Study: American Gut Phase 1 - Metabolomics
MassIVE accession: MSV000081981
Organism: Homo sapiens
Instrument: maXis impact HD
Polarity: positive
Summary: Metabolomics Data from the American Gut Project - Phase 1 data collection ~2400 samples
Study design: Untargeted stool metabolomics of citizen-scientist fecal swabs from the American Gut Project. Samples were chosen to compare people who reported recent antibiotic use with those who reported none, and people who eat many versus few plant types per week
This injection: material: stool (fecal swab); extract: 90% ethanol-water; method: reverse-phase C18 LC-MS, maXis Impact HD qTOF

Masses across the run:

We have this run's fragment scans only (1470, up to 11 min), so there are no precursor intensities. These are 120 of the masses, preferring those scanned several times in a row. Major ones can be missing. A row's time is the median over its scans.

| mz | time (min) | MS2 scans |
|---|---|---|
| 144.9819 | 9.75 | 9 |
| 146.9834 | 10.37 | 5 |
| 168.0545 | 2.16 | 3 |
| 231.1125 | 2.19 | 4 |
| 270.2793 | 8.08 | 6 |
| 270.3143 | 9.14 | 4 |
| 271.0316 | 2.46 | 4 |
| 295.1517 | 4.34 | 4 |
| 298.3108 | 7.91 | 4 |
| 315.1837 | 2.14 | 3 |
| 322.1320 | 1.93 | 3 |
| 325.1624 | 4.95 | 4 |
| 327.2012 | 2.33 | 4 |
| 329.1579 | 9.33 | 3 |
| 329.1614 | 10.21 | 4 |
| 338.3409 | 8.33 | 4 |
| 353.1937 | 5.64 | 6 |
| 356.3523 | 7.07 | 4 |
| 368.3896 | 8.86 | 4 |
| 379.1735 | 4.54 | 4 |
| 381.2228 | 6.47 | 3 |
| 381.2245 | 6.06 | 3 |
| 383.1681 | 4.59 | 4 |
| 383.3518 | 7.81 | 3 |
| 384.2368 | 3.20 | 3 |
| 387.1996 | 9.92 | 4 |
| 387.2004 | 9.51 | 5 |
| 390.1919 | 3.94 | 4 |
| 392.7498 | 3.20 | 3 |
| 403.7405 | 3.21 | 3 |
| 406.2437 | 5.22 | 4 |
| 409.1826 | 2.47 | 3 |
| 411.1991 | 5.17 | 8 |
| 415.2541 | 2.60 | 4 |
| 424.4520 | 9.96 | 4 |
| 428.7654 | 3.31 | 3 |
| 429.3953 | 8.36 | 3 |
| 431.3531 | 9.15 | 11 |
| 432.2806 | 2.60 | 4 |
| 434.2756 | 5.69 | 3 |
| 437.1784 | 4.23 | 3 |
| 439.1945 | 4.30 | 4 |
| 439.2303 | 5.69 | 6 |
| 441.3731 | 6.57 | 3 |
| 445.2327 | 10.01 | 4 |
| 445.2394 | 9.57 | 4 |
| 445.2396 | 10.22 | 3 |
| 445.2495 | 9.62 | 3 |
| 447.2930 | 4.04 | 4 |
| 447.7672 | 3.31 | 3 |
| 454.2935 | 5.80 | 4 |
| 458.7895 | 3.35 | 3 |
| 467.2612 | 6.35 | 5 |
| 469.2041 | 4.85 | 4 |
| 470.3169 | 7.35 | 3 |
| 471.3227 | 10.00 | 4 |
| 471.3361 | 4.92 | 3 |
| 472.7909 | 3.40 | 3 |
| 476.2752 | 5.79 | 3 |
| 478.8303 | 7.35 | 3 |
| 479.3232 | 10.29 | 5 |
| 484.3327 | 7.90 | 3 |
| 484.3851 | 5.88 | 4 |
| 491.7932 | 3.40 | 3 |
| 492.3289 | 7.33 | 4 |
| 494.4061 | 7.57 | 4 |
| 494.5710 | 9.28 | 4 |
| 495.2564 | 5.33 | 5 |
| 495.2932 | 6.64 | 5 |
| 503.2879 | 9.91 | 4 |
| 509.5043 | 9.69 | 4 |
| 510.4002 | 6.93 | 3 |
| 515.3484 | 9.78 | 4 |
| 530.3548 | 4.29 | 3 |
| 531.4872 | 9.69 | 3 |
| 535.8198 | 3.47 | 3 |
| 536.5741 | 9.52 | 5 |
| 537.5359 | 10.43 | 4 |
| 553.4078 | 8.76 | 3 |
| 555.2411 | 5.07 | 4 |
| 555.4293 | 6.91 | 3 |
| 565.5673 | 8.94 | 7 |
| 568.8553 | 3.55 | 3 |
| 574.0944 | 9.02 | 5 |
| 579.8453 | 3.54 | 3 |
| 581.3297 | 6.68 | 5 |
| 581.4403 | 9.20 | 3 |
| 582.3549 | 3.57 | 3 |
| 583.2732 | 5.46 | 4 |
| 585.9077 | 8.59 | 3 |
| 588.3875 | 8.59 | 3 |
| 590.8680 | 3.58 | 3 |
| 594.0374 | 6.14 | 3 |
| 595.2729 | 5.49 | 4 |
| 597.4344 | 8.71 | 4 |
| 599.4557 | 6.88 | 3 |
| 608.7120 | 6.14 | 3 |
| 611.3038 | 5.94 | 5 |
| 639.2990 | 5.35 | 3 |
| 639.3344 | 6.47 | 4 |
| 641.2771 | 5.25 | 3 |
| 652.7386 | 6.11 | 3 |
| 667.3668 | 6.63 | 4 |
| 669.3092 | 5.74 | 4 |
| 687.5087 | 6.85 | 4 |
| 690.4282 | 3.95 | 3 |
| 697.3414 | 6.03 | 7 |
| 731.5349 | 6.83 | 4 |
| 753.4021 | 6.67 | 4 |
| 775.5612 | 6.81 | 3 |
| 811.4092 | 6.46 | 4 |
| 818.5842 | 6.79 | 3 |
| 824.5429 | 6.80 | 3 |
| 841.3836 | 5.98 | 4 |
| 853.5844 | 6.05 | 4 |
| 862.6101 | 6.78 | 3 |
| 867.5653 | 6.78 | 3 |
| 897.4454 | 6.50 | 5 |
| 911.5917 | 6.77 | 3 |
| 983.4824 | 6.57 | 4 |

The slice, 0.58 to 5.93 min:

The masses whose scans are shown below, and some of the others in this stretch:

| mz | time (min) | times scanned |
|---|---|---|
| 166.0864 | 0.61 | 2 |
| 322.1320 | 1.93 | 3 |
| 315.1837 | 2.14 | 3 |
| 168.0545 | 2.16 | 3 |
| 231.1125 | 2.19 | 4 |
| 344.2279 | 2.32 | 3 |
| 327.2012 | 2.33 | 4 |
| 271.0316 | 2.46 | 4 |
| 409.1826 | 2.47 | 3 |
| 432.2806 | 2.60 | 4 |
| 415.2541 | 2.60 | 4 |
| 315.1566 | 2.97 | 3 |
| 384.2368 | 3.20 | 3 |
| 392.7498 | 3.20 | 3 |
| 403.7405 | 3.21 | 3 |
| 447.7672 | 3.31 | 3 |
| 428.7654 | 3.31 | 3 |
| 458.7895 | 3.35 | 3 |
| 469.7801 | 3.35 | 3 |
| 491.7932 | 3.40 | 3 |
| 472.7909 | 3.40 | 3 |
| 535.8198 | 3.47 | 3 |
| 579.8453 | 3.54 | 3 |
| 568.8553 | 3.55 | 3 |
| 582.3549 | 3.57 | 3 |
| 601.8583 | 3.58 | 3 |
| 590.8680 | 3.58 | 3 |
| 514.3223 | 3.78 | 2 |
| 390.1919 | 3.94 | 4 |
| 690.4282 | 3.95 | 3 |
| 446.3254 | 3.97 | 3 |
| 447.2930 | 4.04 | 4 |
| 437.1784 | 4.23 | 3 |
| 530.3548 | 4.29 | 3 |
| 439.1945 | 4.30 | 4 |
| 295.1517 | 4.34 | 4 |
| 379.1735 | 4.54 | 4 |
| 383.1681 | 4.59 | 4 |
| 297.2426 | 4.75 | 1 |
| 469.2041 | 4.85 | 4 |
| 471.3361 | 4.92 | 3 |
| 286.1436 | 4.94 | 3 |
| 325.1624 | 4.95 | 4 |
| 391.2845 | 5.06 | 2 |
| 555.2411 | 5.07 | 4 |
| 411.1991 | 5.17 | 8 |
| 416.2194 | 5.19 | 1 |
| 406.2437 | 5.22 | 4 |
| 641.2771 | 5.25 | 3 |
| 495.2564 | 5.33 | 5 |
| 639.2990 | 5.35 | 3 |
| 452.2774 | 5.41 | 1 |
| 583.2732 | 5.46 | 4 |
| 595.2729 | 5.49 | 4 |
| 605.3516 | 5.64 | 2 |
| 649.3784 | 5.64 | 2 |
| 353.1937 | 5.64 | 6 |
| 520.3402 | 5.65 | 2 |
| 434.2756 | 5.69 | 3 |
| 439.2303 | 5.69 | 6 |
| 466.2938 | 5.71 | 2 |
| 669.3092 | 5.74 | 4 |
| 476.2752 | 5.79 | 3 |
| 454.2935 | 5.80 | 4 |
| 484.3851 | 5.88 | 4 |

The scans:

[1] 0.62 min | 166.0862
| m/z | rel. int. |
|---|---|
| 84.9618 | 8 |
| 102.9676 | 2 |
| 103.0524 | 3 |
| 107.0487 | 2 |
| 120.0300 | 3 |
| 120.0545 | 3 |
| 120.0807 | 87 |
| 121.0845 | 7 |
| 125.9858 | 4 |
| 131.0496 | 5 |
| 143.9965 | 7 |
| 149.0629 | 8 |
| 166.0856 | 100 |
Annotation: Level 2: Phenylalanine | C9H11NO2 | [M+H]+ | NC(Cc1ccccc1)C(=O)O. Class: Carboxylic acids and derivatives.

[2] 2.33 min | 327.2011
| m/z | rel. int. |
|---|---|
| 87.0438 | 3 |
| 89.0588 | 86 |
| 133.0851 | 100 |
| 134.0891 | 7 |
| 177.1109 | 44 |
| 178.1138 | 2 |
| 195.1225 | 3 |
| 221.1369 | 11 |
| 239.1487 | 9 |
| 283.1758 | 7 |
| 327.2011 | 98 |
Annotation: Composition C14H31O8+; not identified further. Class: Organooxygen compounds.

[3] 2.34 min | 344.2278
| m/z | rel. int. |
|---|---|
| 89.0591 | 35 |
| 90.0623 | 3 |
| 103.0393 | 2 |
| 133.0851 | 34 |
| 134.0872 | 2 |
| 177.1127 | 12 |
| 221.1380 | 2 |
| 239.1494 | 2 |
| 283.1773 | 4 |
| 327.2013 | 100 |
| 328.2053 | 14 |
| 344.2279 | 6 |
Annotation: [M+NH4]+ of C14H30O8: heptaethylene glycol, OCCOCCOCCOCCOCCOCCOCCO. Class: Organooxygen compounds.
Possible structures for C14H30O8 [M+NH4]+ (probability): 0.97 heptaethylene glycol, OCCOCCOCCOCCOCCOCCOCCO; 0.03 none of these

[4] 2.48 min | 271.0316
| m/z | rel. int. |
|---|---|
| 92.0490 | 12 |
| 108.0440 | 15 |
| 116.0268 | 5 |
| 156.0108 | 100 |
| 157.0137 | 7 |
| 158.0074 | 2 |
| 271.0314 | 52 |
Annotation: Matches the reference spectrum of sulfamethizole. Formula C9H10N4O2S2, ion [M+H]+, structure Cc1nnc(NS(=O)(=O)c2ccc(N)cc2)s1. Compound class: Benzene and substituted derivatives.

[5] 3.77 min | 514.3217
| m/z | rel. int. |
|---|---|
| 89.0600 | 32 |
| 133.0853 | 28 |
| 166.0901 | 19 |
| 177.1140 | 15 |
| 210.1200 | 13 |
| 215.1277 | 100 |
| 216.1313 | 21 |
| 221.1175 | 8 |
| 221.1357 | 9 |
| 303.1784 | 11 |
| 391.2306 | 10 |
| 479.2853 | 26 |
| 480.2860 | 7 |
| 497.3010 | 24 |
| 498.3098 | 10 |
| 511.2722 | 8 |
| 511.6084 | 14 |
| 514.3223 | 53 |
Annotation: Likely formula C23H44O11 ([M+NH4]+, ion C23H48NO11+).
Possible structures for C23H44O11 [M+NH4]+ (probability): 0.20 O=C(O)CCCCCCCC(=O)OCCOCCOCCOCCOCCOCCOCCO (in silico); 0.80 none of these

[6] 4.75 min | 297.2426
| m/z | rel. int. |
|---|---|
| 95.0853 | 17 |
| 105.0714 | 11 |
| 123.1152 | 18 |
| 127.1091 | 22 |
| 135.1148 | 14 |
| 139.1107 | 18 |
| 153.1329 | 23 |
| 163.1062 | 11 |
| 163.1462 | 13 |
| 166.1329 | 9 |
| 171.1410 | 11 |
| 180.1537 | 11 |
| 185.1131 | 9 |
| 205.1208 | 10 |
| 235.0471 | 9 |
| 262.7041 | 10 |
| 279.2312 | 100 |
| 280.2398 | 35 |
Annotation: Composition C18H33O3+; not identified further.

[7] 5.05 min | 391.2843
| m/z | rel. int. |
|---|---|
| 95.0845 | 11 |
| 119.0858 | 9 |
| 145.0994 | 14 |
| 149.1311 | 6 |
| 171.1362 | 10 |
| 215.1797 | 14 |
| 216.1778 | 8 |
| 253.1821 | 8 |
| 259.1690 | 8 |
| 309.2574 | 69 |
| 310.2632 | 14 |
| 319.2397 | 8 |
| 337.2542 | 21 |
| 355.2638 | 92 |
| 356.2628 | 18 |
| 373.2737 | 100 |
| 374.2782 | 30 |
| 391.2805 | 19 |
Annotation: C24H38O4, [M+H]+: 12-Ketolithocholic acid or an isomer (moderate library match). CC(CCC(=O)O)C1CCC2C3CCC4CC(O)CCC4(C)C3CC(=O)C12C. Belongs to Steroids and steroid derivatives.

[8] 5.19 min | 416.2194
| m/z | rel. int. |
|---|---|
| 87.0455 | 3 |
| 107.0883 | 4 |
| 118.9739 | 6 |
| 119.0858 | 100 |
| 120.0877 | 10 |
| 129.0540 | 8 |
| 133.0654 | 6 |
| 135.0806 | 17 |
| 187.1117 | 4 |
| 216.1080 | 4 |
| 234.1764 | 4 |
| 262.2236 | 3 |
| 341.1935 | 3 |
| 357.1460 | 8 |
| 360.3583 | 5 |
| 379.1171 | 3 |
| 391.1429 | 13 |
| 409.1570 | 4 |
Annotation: Fragments with one fitting formula: 135.0806 C9H11O+, 119.0858 C9H11+. No formula scored well. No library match.

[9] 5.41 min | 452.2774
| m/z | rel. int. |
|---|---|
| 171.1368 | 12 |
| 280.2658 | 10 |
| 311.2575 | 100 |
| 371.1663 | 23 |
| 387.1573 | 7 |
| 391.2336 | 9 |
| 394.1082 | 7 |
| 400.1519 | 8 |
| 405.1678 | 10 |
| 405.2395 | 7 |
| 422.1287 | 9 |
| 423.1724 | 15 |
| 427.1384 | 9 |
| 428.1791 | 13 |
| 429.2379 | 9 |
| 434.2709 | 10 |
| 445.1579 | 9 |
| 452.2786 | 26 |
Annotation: Level 3: LPE 16:1 | C21H42NO7P | [M+H]+. The chain is known only by its carbons and double bonds.

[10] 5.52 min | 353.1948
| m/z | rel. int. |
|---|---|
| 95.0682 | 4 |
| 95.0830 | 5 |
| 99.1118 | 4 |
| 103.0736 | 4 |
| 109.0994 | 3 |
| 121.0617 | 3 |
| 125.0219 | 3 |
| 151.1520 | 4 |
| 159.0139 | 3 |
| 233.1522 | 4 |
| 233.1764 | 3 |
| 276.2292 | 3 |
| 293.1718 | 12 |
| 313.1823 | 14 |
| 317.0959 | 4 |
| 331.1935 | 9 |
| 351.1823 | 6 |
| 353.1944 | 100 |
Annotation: Mass differences fit C2H4O2 to 293.1718. Ion formula probably C17H30NaO6+. A better scan would help confirm this.

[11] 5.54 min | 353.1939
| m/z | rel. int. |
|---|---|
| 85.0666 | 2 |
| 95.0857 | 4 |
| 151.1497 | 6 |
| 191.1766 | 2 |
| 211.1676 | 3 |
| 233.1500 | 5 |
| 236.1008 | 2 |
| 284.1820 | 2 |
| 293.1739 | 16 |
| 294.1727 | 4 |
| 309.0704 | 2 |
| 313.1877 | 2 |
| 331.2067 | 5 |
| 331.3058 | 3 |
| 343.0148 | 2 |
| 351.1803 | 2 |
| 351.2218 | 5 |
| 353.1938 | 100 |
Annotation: Mass differences fit C2H4O2 to 293.1739. Ion formula probably C17H30NaO6+.

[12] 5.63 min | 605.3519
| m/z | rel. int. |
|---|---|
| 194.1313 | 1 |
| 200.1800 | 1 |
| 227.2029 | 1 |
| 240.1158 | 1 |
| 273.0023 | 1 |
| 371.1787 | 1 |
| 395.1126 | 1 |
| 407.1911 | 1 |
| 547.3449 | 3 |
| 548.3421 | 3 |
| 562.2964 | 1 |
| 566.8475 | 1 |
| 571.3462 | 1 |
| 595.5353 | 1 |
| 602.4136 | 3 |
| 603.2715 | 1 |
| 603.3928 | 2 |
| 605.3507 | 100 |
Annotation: Composition C28H54NaO12+; not identified further. A better scan would help confirm this.

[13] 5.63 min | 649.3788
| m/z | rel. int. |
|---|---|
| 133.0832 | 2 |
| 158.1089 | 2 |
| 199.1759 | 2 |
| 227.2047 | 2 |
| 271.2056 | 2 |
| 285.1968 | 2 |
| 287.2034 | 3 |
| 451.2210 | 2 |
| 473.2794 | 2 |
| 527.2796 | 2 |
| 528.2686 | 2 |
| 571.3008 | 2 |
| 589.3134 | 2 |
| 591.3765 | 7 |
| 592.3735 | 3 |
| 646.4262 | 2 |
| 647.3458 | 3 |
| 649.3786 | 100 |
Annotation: Ion formula probably C30H58NaO13+. A better scan would help confirm this.

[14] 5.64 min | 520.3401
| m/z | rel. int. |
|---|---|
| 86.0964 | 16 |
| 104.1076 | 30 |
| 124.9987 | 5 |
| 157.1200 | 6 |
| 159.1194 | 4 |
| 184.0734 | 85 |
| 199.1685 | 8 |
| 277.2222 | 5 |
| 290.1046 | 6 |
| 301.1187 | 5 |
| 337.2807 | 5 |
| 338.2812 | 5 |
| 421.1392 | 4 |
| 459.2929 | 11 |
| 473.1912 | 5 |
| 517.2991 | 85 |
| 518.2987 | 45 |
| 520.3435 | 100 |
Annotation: lysophosphatidylcholine; LPC 18:2; C26H50NO7P; [M+H]+.

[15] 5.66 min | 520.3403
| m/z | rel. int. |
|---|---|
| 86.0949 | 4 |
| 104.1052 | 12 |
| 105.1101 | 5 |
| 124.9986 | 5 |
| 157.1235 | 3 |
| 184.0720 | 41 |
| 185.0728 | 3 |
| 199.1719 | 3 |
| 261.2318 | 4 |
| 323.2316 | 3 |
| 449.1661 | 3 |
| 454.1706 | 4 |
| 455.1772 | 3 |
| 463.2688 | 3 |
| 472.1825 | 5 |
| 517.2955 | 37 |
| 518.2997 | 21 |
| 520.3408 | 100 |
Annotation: Composition C26H51NO7P+; not identified further. A better scan would help confirm this.

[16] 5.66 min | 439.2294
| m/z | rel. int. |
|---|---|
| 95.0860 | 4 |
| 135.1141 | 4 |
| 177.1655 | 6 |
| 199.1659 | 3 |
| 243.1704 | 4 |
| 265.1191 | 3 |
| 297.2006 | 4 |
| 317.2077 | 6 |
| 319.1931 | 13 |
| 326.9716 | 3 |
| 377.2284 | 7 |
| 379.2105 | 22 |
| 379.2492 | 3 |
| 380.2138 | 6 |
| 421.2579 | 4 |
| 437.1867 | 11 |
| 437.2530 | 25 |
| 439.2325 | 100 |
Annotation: Ion formula probably C21H36NaO8+.

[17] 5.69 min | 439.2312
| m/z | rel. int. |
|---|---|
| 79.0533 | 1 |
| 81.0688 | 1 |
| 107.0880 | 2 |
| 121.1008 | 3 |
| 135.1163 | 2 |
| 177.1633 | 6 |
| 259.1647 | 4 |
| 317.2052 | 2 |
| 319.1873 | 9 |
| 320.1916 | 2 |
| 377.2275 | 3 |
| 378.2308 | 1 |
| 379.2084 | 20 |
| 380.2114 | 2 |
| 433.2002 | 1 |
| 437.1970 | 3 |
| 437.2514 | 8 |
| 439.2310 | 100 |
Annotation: Mass differences fit C2H4O2 to 379.2084. Ion formula probably C21H36NaO8+. A better scan would help confirm this.

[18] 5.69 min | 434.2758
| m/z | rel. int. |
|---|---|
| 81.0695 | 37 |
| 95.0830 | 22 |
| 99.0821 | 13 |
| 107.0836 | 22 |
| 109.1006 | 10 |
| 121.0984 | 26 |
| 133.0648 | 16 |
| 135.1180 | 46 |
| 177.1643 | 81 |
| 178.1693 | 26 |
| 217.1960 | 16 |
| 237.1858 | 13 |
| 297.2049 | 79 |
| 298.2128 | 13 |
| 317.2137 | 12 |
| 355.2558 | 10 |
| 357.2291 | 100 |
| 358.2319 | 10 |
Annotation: Composition C21H40NO8+; not identified further. A better scan would help confirm this.

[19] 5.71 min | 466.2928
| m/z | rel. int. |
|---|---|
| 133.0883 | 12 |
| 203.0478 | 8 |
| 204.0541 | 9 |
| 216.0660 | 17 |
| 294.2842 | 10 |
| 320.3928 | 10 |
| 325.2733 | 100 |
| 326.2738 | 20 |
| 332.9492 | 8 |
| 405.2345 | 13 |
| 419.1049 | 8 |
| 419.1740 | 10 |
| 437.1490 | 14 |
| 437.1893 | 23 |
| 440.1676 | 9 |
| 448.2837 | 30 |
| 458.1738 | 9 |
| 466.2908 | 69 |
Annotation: lysophosphatidylethanolamine; LPE 17:1; C22H44NO7P; [M+H]+.

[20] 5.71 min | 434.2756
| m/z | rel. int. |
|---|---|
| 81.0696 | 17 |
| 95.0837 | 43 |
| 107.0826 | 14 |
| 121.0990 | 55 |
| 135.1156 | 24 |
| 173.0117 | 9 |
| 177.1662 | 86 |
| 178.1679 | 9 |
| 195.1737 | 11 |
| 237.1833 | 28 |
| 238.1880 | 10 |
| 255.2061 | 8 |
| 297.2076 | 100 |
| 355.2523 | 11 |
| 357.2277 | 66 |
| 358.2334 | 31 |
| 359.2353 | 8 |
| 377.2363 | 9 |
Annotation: Composition C21H40NO8+; not identified further. A better scan would help confirm this.

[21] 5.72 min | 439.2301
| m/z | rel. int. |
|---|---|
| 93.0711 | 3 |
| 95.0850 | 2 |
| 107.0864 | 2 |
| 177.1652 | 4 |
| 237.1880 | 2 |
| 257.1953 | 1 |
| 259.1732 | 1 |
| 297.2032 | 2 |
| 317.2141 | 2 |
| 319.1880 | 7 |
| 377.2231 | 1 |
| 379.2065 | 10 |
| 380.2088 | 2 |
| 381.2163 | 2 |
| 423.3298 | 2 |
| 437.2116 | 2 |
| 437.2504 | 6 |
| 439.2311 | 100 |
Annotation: Mass differences fit C2H4O2 to 379.2065. Ion formula probably C21H36NaO8+.

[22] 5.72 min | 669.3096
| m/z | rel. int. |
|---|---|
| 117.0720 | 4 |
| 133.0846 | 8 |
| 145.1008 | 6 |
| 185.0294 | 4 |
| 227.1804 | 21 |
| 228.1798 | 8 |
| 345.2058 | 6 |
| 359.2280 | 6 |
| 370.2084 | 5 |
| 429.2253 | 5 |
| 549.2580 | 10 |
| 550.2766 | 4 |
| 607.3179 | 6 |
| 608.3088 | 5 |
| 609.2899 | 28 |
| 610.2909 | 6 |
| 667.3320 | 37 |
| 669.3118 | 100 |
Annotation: Mass differences fit C2H4O2 to 609.2899, C12H20O10 to 345.2058. Ion formula probably C31H50NaO14+. A better scan would help confirm this.

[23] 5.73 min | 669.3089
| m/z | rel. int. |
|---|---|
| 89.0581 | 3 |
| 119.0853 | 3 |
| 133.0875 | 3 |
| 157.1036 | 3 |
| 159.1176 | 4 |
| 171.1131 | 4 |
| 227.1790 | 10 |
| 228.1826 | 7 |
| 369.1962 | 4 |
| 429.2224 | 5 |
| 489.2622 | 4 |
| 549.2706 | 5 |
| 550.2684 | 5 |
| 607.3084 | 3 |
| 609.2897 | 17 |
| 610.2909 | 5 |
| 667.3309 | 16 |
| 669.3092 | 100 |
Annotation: Mass differences fit C2H4O2 to 609.2897. Ion formula probably C31H50NaO14+.

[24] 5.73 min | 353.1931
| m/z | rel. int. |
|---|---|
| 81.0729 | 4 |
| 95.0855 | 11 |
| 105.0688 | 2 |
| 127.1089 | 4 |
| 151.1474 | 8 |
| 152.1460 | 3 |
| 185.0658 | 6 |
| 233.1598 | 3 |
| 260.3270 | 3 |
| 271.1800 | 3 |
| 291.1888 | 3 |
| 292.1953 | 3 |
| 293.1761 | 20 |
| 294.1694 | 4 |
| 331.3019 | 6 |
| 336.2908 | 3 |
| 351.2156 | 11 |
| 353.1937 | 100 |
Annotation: Ion formula probably C17H30NaO6+. A better scan would help confirm this.

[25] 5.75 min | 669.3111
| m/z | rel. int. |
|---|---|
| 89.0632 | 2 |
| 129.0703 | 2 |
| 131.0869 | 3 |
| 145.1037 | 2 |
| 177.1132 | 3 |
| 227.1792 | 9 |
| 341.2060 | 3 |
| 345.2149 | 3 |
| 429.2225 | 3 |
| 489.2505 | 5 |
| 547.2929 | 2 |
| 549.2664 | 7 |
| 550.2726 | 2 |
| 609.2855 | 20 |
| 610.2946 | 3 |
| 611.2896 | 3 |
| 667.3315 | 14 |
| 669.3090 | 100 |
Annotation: Ion formula probably C31H50NaO14+. A better scan would help confirm this.

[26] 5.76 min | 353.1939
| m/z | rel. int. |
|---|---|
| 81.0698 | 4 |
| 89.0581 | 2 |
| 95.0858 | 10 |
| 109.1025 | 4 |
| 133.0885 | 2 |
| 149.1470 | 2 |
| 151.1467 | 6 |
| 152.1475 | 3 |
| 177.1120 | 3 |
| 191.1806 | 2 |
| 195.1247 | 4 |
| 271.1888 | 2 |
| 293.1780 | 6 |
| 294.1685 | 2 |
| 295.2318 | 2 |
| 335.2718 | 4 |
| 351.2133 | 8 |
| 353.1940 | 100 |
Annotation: Ion formula probably C17H30NaO6+. A better scan would help confirm this.

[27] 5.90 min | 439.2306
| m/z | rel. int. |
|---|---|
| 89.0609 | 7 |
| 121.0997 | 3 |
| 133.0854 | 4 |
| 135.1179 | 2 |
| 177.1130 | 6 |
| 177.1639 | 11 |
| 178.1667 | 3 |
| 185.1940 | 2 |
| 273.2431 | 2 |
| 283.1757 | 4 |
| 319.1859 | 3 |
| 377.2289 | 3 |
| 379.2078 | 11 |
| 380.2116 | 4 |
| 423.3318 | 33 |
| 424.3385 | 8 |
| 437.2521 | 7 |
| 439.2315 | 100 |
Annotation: Mass differences fit C2H4O2 to 379.2078. Ion formula probably C21H36NaO8+. A better scan would help confirm this.

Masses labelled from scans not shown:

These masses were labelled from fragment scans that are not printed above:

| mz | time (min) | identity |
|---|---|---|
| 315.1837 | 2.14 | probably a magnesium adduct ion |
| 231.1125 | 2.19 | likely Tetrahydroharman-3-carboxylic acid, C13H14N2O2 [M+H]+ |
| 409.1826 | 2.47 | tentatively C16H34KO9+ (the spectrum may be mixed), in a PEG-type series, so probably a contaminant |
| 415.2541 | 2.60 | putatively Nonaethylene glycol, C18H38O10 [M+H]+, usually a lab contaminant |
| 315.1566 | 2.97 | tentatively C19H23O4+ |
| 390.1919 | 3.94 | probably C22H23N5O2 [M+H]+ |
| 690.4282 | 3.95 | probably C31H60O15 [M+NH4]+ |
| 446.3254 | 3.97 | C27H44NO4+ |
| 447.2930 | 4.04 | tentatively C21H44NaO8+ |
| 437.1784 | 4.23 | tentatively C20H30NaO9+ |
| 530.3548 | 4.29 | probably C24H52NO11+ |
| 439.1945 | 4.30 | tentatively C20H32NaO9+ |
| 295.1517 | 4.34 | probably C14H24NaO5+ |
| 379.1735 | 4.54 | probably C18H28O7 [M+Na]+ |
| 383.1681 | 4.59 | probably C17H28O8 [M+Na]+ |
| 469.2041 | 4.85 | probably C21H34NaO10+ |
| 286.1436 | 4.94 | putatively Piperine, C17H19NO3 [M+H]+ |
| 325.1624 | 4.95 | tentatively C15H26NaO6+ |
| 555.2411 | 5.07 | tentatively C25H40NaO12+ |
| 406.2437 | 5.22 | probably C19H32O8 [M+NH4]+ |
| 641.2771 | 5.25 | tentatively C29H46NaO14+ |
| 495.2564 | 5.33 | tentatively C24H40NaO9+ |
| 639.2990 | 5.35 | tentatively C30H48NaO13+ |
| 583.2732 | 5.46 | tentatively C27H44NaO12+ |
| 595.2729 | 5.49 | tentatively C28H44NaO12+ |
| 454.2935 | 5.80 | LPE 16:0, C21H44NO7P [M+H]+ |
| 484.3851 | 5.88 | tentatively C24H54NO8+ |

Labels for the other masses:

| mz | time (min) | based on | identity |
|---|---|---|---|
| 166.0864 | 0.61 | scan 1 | putatively Phenylalanine, C9H11NO2 [M+H]+ |
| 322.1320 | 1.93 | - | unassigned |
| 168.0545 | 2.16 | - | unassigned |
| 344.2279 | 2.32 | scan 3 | heptaethylene glycol, C14H30O8 [M+NH4]+, usually a lab contaminant |
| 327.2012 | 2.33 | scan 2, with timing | probably [M+H]+ of the molecule that gives 344.2279 (heptaethylene glycol), usually a lab contaminant |
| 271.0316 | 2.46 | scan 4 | putatively sulfamethizole, C9H10N4O2S2 [M+H]+, often an added standard |
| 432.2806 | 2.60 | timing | probably [M+NH4]+ of the molecule that gives 415.2541 (putatively Nonaethylene glycol), usually a lab contaminant |
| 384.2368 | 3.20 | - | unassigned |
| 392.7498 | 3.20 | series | likely an ethoxylated polymer, in a series with steps of C2H4O |
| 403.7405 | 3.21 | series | likely an ethoxylated polymer, in a series with steps of C2H4O |
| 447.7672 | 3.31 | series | likely an ethoxylated polymer, in a series with steps of C2H4O |
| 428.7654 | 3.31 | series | likely an ethoxylated polymer, in a series with steps of C2H4O |
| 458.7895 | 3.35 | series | likely an ethoxylated polymer, in a series with steps of C2H4O |
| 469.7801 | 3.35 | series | likely an ethoxylated polymer, in a series with steps of C2H4O |
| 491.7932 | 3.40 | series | likely an ethoxylated polymer, in a series with steps of C2H4O |
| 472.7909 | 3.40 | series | likely an ethoxylated polymer, in a series with steps of C2H4O |
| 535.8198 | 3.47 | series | likely an ethoxylated polymer, in a series with steps of C2H4O |
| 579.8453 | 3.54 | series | likely an ethoxylated polymer, in a series with steps of C2H4O |
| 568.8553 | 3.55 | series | likely an ethoxylated polymer, in a series with steps of C2H4O |
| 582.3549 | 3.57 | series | likely an ethoxylated polymer, in a series with steps of C2H4O |
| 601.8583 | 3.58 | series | likely an ethoxylated polymer, in a series with steps of C2H4O |
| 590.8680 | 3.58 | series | likely an ethoxylated polymer, in a series with steps of C2H4O |
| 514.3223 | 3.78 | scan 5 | probably C23H44O11 [M+NH4]+ |
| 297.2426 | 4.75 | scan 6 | C18H33O3+ |
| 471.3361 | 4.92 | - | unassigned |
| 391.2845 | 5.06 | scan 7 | tentatively 12-Ketolithocholic acid or an isomer, C24H38O4 [M+H]+ |
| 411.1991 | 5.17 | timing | probably [M+Na]+ of the molecule that gives 406.2437 (C19H32O8) |
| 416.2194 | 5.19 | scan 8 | unassigned |
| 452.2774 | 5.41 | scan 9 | LPE 16:1, C21H42NO7P [M+H]+ |
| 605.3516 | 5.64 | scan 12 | probably C28H54NaO12+ |
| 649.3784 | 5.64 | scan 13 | tentatively C30H58NaO13+ |
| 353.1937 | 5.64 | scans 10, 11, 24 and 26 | tentatively C17H30NaO6+ |
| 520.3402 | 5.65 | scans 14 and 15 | LPC 18:2, C26H50NO7P [M+H]+ |
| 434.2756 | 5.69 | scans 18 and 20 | probably C21H40NO8+ |
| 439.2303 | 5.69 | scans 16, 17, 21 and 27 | tentatively C21H36NaO8+ |
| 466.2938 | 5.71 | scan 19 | LPE 17:1, C22H44NO7P [M+H]+ |
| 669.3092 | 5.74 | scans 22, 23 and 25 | tentatively C31H50NaO14+ |
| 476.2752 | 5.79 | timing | probably [M+Na]+ of the molecule that gives 454.2935 (LPE 16:0) |

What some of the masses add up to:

- At 2.32 min, 2 masses probably come from one molecule, heptaethylene glycol (C14H30O8), usually a lab contaminant: 344.2279 [M+NH4]+ and 327.2012 [M+H]+.
- At 2.60 min, 2 masses probably come from one molecule, putatively Nonaethylene glycol (C18H38O10), usually a lab contaminant: 415.2541 [M+H]+ and 432.2806 [M+NH4]+.
- At 5.22 min, 2 masses probably come from one molecule, C19H32O8: 406.2437 [M+NH4]+ and 411.1991 [M+Na]+.
- At 5.80 min, 2 masses probably come from one molecule, LPE 16:0 (C21H44NO7P): 454.2935 [M+H]+ and 476.2752 [M+Na]+.